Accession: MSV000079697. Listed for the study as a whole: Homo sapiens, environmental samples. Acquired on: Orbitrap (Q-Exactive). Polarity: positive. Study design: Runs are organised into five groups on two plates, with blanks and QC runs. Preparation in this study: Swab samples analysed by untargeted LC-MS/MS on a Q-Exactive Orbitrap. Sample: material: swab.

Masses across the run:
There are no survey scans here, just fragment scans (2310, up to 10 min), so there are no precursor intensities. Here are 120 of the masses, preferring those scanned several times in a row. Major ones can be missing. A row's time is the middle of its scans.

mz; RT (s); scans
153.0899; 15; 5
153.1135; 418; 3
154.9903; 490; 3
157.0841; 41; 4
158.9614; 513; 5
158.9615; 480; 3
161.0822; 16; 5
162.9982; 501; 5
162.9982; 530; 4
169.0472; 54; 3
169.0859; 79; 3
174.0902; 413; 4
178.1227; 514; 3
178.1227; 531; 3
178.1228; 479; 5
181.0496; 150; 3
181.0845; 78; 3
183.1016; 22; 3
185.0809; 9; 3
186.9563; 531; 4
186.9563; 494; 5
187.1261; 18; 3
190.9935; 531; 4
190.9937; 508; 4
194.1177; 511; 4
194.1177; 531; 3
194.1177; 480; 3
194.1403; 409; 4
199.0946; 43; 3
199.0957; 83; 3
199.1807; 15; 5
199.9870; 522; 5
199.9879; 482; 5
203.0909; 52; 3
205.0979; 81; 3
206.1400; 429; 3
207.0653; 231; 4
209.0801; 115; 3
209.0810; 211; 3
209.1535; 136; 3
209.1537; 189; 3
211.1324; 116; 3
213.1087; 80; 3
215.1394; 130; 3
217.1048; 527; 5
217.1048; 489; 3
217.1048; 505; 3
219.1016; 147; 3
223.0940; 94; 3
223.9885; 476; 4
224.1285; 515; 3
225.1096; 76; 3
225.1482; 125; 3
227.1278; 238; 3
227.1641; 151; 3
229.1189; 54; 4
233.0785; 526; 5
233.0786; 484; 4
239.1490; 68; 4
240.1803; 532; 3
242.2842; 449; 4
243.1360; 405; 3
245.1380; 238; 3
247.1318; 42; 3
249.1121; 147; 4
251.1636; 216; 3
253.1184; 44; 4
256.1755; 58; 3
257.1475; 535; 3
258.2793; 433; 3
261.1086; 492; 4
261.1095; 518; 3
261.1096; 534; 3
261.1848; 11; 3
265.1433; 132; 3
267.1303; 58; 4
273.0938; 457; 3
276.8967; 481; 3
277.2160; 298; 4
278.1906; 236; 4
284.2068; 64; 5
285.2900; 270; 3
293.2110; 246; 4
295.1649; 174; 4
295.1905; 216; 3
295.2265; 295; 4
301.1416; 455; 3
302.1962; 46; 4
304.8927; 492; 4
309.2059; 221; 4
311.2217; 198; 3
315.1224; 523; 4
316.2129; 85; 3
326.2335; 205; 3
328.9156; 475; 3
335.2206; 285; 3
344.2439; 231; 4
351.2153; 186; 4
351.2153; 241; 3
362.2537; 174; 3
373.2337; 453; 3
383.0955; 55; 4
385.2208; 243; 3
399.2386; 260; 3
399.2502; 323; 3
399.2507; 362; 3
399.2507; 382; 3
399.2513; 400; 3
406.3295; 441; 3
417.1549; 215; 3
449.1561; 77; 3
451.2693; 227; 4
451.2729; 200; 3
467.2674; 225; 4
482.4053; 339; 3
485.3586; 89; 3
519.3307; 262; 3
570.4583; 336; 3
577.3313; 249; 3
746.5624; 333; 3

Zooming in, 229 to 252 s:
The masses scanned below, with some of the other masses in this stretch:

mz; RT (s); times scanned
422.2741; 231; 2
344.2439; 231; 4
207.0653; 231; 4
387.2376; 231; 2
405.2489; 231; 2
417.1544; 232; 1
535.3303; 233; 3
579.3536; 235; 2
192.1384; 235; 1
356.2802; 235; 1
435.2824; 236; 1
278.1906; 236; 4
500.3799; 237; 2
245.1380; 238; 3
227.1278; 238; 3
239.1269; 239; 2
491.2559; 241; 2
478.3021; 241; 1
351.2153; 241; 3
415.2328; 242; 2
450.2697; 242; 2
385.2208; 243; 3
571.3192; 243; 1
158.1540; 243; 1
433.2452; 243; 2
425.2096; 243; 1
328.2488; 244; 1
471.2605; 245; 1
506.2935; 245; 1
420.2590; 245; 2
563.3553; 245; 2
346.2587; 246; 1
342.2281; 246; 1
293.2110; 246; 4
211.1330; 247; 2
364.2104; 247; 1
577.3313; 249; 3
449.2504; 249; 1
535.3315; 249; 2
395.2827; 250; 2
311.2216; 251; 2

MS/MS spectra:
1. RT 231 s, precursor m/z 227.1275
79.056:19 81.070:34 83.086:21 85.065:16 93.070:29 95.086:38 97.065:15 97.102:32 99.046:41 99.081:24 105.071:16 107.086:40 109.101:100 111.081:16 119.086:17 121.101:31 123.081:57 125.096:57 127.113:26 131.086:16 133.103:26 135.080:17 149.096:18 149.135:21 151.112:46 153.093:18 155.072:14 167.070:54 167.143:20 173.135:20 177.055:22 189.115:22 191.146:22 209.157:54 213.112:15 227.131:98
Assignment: Neutral losses: C5H8O4 to 95.086, C6H10O4 to 81.070. Ranked ion formulas (unconfirmed): C12H19O4+, score 0.79. Top candidate: [M+H]+ of C12H18O4. If C12H19O4+: assigned product ions: 213.112 C11H17O4+, 167.070 C9H11O3+, 151.112 C10H15O+, 149.096 C10H13O+, 135.080 C9H11O+, 131.086 C10H11+, 121.101 C9H13+, 119.086 C9H11+, 111.081 C7H11O+, 109.101 C8H13+, 107.086 C8H11+, 99.081 C6H11O+, 97.102 C7H13+, 97.065 C6H9O+, 95.086 C7H11+, 93.070 C7H9+, 85.065 C5H9O+, 83.086 C6H11+, 81.070 C6H9+.

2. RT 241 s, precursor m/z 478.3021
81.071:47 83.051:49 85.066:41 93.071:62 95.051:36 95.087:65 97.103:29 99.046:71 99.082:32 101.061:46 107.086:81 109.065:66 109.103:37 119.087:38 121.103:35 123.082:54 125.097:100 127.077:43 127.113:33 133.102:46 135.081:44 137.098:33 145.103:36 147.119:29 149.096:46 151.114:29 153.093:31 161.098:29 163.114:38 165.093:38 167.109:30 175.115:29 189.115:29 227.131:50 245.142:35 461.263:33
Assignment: Composition C23H44NO9+; not identified further. A better scan would help confirm this.

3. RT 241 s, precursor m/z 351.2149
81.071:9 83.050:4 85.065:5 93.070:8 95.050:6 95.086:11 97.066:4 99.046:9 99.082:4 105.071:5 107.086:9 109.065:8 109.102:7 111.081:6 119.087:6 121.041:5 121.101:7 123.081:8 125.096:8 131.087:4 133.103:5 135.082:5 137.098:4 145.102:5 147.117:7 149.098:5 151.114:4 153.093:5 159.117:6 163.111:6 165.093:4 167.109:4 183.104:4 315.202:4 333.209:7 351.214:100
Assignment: Composition C18H32NaO5+; not identified further. This ion alone may not settle the call.

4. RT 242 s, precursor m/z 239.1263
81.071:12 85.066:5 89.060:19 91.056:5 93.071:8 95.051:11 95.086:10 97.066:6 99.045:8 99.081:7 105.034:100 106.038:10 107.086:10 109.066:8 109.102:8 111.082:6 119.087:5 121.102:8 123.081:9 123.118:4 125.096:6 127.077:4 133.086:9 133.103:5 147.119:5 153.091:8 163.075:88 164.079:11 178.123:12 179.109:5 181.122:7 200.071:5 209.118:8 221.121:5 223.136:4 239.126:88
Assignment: Ion C11H20NaO4+, likely [M+Na]+ of C11H20O4; structure open. This ion alone may not settle the call.
Annotated peaks:
  81.071 C6H9+ (C5H11NaO4 lost)
  89.060 C4H9O2+ (C7H11NaO2 lost)
  95.086 C7H11+ (C4H9NaO4 lost)
  99.045 C5H7O2+ (C6H13NaO2 lost)
  99.081 C6H11O+ (C5H9NaO3 lost)
  105.034 C7H5O+
  107.086 C8H11+
  109.102 C8H13+ (C3H7NaO4 lost)
  121.102 C9H13+
  133.086 C6H13O3+ (C5H7NaO lost)
  153.091 C9H13O2+
  181.122 C11H17O2+
  239.126 precursor

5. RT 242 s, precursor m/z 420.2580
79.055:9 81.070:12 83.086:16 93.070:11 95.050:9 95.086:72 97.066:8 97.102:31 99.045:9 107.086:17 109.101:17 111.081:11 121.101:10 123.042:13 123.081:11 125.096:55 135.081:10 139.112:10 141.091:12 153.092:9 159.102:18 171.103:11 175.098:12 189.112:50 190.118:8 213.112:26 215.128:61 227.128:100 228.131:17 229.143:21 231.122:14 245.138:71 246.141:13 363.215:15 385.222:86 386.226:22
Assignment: Tentative composition C20H38NO8+.
Annotated peaks:
  79.055 C6H7+
  81.070 C6H9+
  83.086 C6H11+
  93.070 C7H9+
  95.086 C7H11+
  97.066 C6H9O+
  97.102 C7H13+
  99.045 C5H7O2+
  107.086 C8H11+
  109.101 C8H13+
  111.081 C7H11O+
  121.101 C9H13+
  135.081 C9H11O+
  139.112 C9H15O+
  141.091 C8H13O2+
  153.092 C9H13O2+
  159.102 C8H15O3+
  189.112 C9H17O4+
  213.112 C11H17O4+
  215.128 C11H19O4+
  227.128 C12H19O4+ (C8H19NO4 lost)
  229.143 C12H21O4+ (C8H17NO4 lost)
  245.138 C12H21O5+ (C8H17NO3 lost)
  385.222 C20H33O7+ (H2O + NH3 lost)

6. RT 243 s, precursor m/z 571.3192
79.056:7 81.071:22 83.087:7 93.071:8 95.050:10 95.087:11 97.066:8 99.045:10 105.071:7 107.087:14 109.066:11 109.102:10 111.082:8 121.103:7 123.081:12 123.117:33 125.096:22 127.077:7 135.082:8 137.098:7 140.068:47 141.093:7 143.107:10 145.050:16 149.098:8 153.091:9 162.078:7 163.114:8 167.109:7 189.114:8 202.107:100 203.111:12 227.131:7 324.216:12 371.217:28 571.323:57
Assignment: Low-mass fragments fit 143.107 C8H15O2+, 123.117 C9H15+, 109.102 C8H13+, 99.045 C5H7O2+, 95.050 C6H7O+.

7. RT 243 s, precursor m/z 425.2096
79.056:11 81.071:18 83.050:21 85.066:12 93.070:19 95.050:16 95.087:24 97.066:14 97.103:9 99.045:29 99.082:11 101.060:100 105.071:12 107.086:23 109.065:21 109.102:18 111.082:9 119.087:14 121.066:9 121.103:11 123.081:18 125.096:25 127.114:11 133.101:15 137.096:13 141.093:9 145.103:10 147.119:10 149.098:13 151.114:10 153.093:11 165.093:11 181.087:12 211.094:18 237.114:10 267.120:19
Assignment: Low-mass fragments fit 137.096 C9H13O+, 133.101 C10H13+, 109.102 C8H13+, 109.065 C7H9O+, 107.086 C8H11+, 101.060 C5H9O2+, 99.045 C5H7O2+, 97.066 C6H9O+, 95.050 C6H7O+, 93.070 C7H9+, 83.050 C5H7O+, 81.071 C6H9+.

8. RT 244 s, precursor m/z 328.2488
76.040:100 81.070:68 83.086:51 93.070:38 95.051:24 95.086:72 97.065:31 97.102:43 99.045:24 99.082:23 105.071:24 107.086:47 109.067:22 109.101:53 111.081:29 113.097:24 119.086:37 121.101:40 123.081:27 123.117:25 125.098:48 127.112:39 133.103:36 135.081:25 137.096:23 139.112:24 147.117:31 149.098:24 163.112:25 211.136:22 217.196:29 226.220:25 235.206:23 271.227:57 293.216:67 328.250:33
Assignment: Ion C18H34NO4+, likely [M+H]+ of C18H33NO4; structure open. Likely class: Carboxylic acids and derivatives.
Annotated peaks:
  76.040 C2H6NO2+
  81.070 C6H9+
  83.086 C6H11+
  93.070 C7H9+
  95.086 C7H11+
  97.065 C6H9O+
  97.102 C7H13+
  99.045 C5H7O2+
  107.086 C8H11+
  109.101 C8H13+
  111.081 C7H11O+
  113.097 C7H13O+
  119.086 C9H11+
  121.101 C9H13+
  123.117 C9H15+
  127.112 C8H15O+
  135.081 C9H11O+
  137.096 C9H13O+ (C9H21NO3 lost)
  139.112 C9H15O+ (C9H19NO3 lost)
  147.117 C11H15+
  163.112 C11H15O+
  217.196 C16H25+
  235.206 C16H27O+ (C2H7NO3 lost)
  271.227 C16H31O3+ (C2H3NO lost)
  328.250 precursor

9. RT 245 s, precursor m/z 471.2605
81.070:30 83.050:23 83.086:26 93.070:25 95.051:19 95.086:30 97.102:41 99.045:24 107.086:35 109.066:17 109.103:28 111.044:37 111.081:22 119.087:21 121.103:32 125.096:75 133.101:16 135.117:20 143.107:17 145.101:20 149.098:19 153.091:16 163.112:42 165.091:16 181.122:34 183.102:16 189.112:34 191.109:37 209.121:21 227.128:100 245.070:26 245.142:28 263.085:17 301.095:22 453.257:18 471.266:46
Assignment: Tentative composition C24H39O9+.
Annotated peaks:
  81.070 C6H9+
  83.050 C5H7O+
  83.086 C6H11+
  93.070 C7H9+
  95.086 C7H11+
  97.102 C7H13+
  99.045 C5H7O2+
  107.086 C8H11+
  111.044 C6H7O2+
  111.081 C7H11O+
  133.101 C10H13+
  135.117 C10H15+
  143.107 C8H15O2+
  145.101 C11H13+
  153.091 C9H13O2+
  163.112 C11H15O+
  165.091 C10H13O2+
  181.122 C11H17O2+
  183.102 C10H15O3+
  189.112 C9H17O4+
  227.128 C12H19O4+

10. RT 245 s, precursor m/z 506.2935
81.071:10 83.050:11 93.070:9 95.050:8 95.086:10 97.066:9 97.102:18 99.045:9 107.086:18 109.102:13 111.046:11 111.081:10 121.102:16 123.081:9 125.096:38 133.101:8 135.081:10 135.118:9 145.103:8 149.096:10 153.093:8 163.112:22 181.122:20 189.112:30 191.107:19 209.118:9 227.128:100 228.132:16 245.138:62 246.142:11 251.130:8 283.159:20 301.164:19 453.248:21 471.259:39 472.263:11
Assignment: Tentative composition C24H44NO10+.
Annotated peaks:
  83.050 C5H7O+
  93.070 C7H9+
  95.050 C6H7O+
  95.086 C7H11+
  97.066 C6H9O+
  97.102 C7H13+
  99.045 C5H7O2+
  107.086 C8H11+
  109.102 C8H13+
  111.081 C7H11O+
  121.102 C9H13+
  133.101 C10H13+
  135.081 C9H11O+
  149.096 C10H13O+
  163.112 C11H15O+
  181.122 C11H17O2+
  189.112 C9H17O4+
  191.107 C12H15O2+
  209.118 C12H17O3+
  227.128 C12H19O4+
  245.138 C12H21O5+
  301.164 C15H25O6+
  453.248 C24H37O8+ (2 H2O + NH3 lost)
  471.259 C24H39O9+ (H2O + NH3 lost)

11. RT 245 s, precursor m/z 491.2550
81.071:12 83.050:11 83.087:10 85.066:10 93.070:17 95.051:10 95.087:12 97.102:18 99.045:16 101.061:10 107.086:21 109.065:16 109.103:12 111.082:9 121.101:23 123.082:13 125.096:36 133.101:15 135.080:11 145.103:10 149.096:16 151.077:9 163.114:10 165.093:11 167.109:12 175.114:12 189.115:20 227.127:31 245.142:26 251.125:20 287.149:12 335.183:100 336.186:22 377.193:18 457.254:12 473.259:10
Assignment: Low-mass fragments fit 149.096 C10H13O+, 133.101 C10H13+, 121.101 C9H13+, 109.065 C7H9O+, 107.086 C8H11+, 99.045 C5H7O2+, 97.102 C7H13+, 93.070 C7H9+, 83.050 C5H7O+.

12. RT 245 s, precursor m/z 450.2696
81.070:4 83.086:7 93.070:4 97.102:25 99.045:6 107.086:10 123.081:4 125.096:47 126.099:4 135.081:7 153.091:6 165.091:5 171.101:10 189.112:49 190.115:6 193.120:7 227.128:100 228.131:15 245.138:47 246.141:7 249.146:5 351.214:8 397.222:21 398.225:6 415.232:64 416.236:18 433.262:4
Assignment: Tentative composition C21H40NO9+.
Annotated peaks:
  81.070 C6H9+
  83.086 C6H11+
  93.070 C7H9+
  97.102 C7H13+
  99.045 C5H7O2+
  107.086 C8H11+
  135.081 C9H11O+
  153.091 C9H13O2+
  165.091 C10H13O2+
  171.101 C9H15O3+
  189.112 C9H17O4+
  227.128 C12H19O4+
  245.138 C12H21O5+
  397.222 C21H33O7+ (2 H2O + NH3 lost)
  415.232 C21H35O8+ (H2O + NH3 lost)

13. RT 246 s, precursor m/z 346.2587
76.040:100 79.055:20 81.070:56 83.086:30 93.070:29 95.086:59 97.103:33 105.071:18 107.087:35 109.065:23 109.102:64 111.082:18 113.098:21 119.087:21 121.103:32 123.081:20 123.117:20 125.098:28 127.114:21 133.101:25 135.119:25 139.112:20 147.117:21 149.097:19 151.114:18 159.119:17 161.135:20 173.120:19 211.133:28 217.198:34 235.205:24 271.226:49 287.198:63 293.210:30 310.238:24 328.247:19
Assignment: Ion C18H36NO5+, likely [M+H]+ of C18H35NO5; structure open.

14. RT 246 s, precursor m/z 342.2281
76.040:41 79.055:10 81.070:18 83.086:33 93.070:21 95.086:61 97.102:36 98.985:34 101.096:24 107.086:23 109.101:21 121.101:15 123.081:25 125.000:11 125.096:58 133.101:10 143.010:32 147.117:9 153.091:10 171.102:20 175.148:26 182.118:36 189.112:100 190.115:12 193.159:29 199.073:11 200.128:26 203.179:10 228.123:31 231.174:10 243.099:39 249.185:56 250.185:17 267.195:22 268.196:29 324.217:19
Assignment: A weak lead: FA 16:2;O2 amide of glycine, C18H31NO5, [M+H]+.
Annotated peaks:
  76.040 C2H6NO2+
  79.055 C6H7+
  81.070 C6H9+
  83.086 C6H11+
  93.070 C7H9+
  95.086 C7H11+
  97.102 C7H13+
  101.096 C6H13O+
  107.086 C8H11+
  109.101 C8H13+
  121.101 C9H13+
  133.101 C10H13+
  147.117 C11H15+ (C7H17NO5 lost)
  153.091 C9H13O2+ (C9H19NO3 lost)
  171.102 C9H15O3+ (C9H17NO2 lost)
  175.148 C13H19+ (C5H13NO5 lost)
  182.118 C10H16NO2+ (C8H16O3 lost)
  189.112 C9H17O4+ (C9H15NO lost)
  193.159 C13H21O+ (C5H11NO4 lost)
  200.128 C10H18NO3+ (C8H14O2 lost)
  203.179 C15H23+ (C3H9NO5 lost)
  228.123 C11H18NO4+ (C7H14O lost)
  231.174 C16H23O+
  249.185 C16H25O2+ (C2H7NO3 lost)
  267.195 C16H27O3+ (C2H5NO2 lost)
  324.217 C18H30NO4+ (H2O lost)

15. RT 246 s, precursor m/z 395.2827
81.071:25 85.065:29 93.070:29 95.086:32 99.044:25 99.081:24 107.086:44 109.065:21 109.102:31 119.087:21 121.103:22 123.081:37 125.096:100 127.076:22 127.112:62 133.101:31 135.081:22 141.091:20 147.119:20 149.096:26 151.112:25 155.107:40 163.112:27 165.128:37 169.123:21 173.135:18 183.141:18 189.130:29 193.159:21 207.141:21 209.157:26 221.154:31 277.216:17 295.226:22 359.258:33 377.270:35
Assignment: Low-mass fragments fit 169.123 C10H17O2+, 165.128 C11H17O+, 149.096 C10H13O+, 141.091 C8H13O2+, 135.081 C9H11O+, 133.101 C10H13+, 127.112 C8H15O+, 127.076 C7H11O2+, 109.102 C8H13+, 109.065 C7H9O+, 107.086 C8H11+, 99.081 C6H11O+, 99.044 C5H7O2+, 95.086 C7H11+, 93.070 C7H9+, 85.065 C5H9O+, 81.071 C6H9+. Ranked ion formulas (unconfirmed): C20H43O5S+, score 0.15.

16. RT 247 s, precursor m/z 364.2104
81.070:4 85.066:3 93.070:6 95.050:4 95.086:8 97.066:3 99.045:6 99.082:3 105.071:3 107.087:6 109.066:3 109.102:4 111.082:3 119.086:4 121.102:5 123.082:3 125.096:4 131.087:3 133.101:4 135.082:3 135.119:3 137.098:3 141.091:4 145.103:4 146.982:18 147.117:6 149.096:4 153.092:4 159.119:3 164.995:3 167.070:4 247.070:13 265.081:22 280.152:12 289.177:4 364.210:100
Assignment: Appears at about the same time as scan 14, and the two masses fit one molecule, C18H31NO5, as [M+H]+ there and [M+Na]+ here. The ion is then C18H31NNaO5+.

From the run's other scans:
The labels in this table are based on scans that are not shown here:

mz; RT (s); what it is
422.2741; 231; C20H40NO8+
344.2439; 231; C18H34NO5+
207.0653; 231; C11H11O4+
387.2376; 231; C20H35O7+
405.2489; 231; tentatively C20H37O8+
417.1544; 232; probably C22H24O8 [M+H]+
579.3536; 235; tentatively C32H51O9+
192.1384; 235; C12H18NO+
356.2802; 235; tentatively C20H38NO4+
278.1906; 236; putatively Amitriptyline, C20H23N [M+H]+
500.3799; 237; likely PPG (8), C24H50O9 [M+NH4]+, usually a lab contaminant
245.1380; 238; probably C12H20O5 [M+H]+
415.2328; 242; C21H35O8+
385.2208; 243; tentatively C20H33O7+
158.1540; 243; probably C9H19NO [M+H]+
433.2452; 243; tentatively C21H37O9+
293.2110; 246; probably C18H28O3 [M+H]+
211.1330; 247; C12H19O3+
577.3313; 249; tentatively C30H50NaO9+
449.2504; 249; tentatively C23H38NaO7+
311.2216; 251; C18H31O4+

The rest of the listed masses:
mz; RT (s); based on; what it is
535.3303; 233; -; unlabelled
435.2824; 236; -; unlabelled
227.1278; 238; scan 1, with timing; probably [M+H-H2O]+ of the molecule that gives 245.1380 (C12H20O5)
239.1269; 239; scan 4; probably C11H20O4 [M+Na]+
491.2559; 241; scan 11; unlabelled
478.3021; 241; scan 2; probably C23H44NO9+
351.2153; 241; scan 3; probably C18H32NaO5+
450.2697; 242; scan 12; tentatively C21H40NO9+
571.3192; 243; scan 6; unlabelled
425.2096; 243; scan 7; unlabelled
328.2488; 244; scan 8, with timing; probably [M+H-H2O]+ of the molecule that gives 346.2587 (C18H35NO5)
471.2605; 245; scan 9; tentatively C24H39O9+
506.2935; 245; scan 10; tentatively C24H44NO10+
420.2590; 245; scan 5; tentatively C20H38NO8+
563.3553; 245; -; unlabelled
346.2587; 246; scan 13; probably C18H35NO5 [M+H]+
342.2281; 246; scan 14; tentatively FA 16:2;O2 amide of glycine, C18H31NO5 [M+H]+
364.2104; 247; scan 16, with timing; probably [M+Na]+ of the molecule that gives 342.2281 (tentatively FA 16:2;O2 amide of glycine)
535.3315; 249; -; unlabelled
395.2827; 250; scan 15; unlabelled

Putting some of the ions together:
- At 238 s, 2 masses probably come from one molecule, C12H20O5: 245.1380 [M+H]+ and 227.1278 [M+H-H2O]+.
- At 246 s, 2 masses probably come from one molecule, C18H35NO5: 346.2587 [M+H]+ and 328.2488 [M+H-H2O]+.
- At 246 s, 2 masses probably come from one molecule, tentatively FA 16:2;O2 amide of glycine (C18H31NO5): 342.2281 [M+H]+ and 364.2104 [M+Na]+.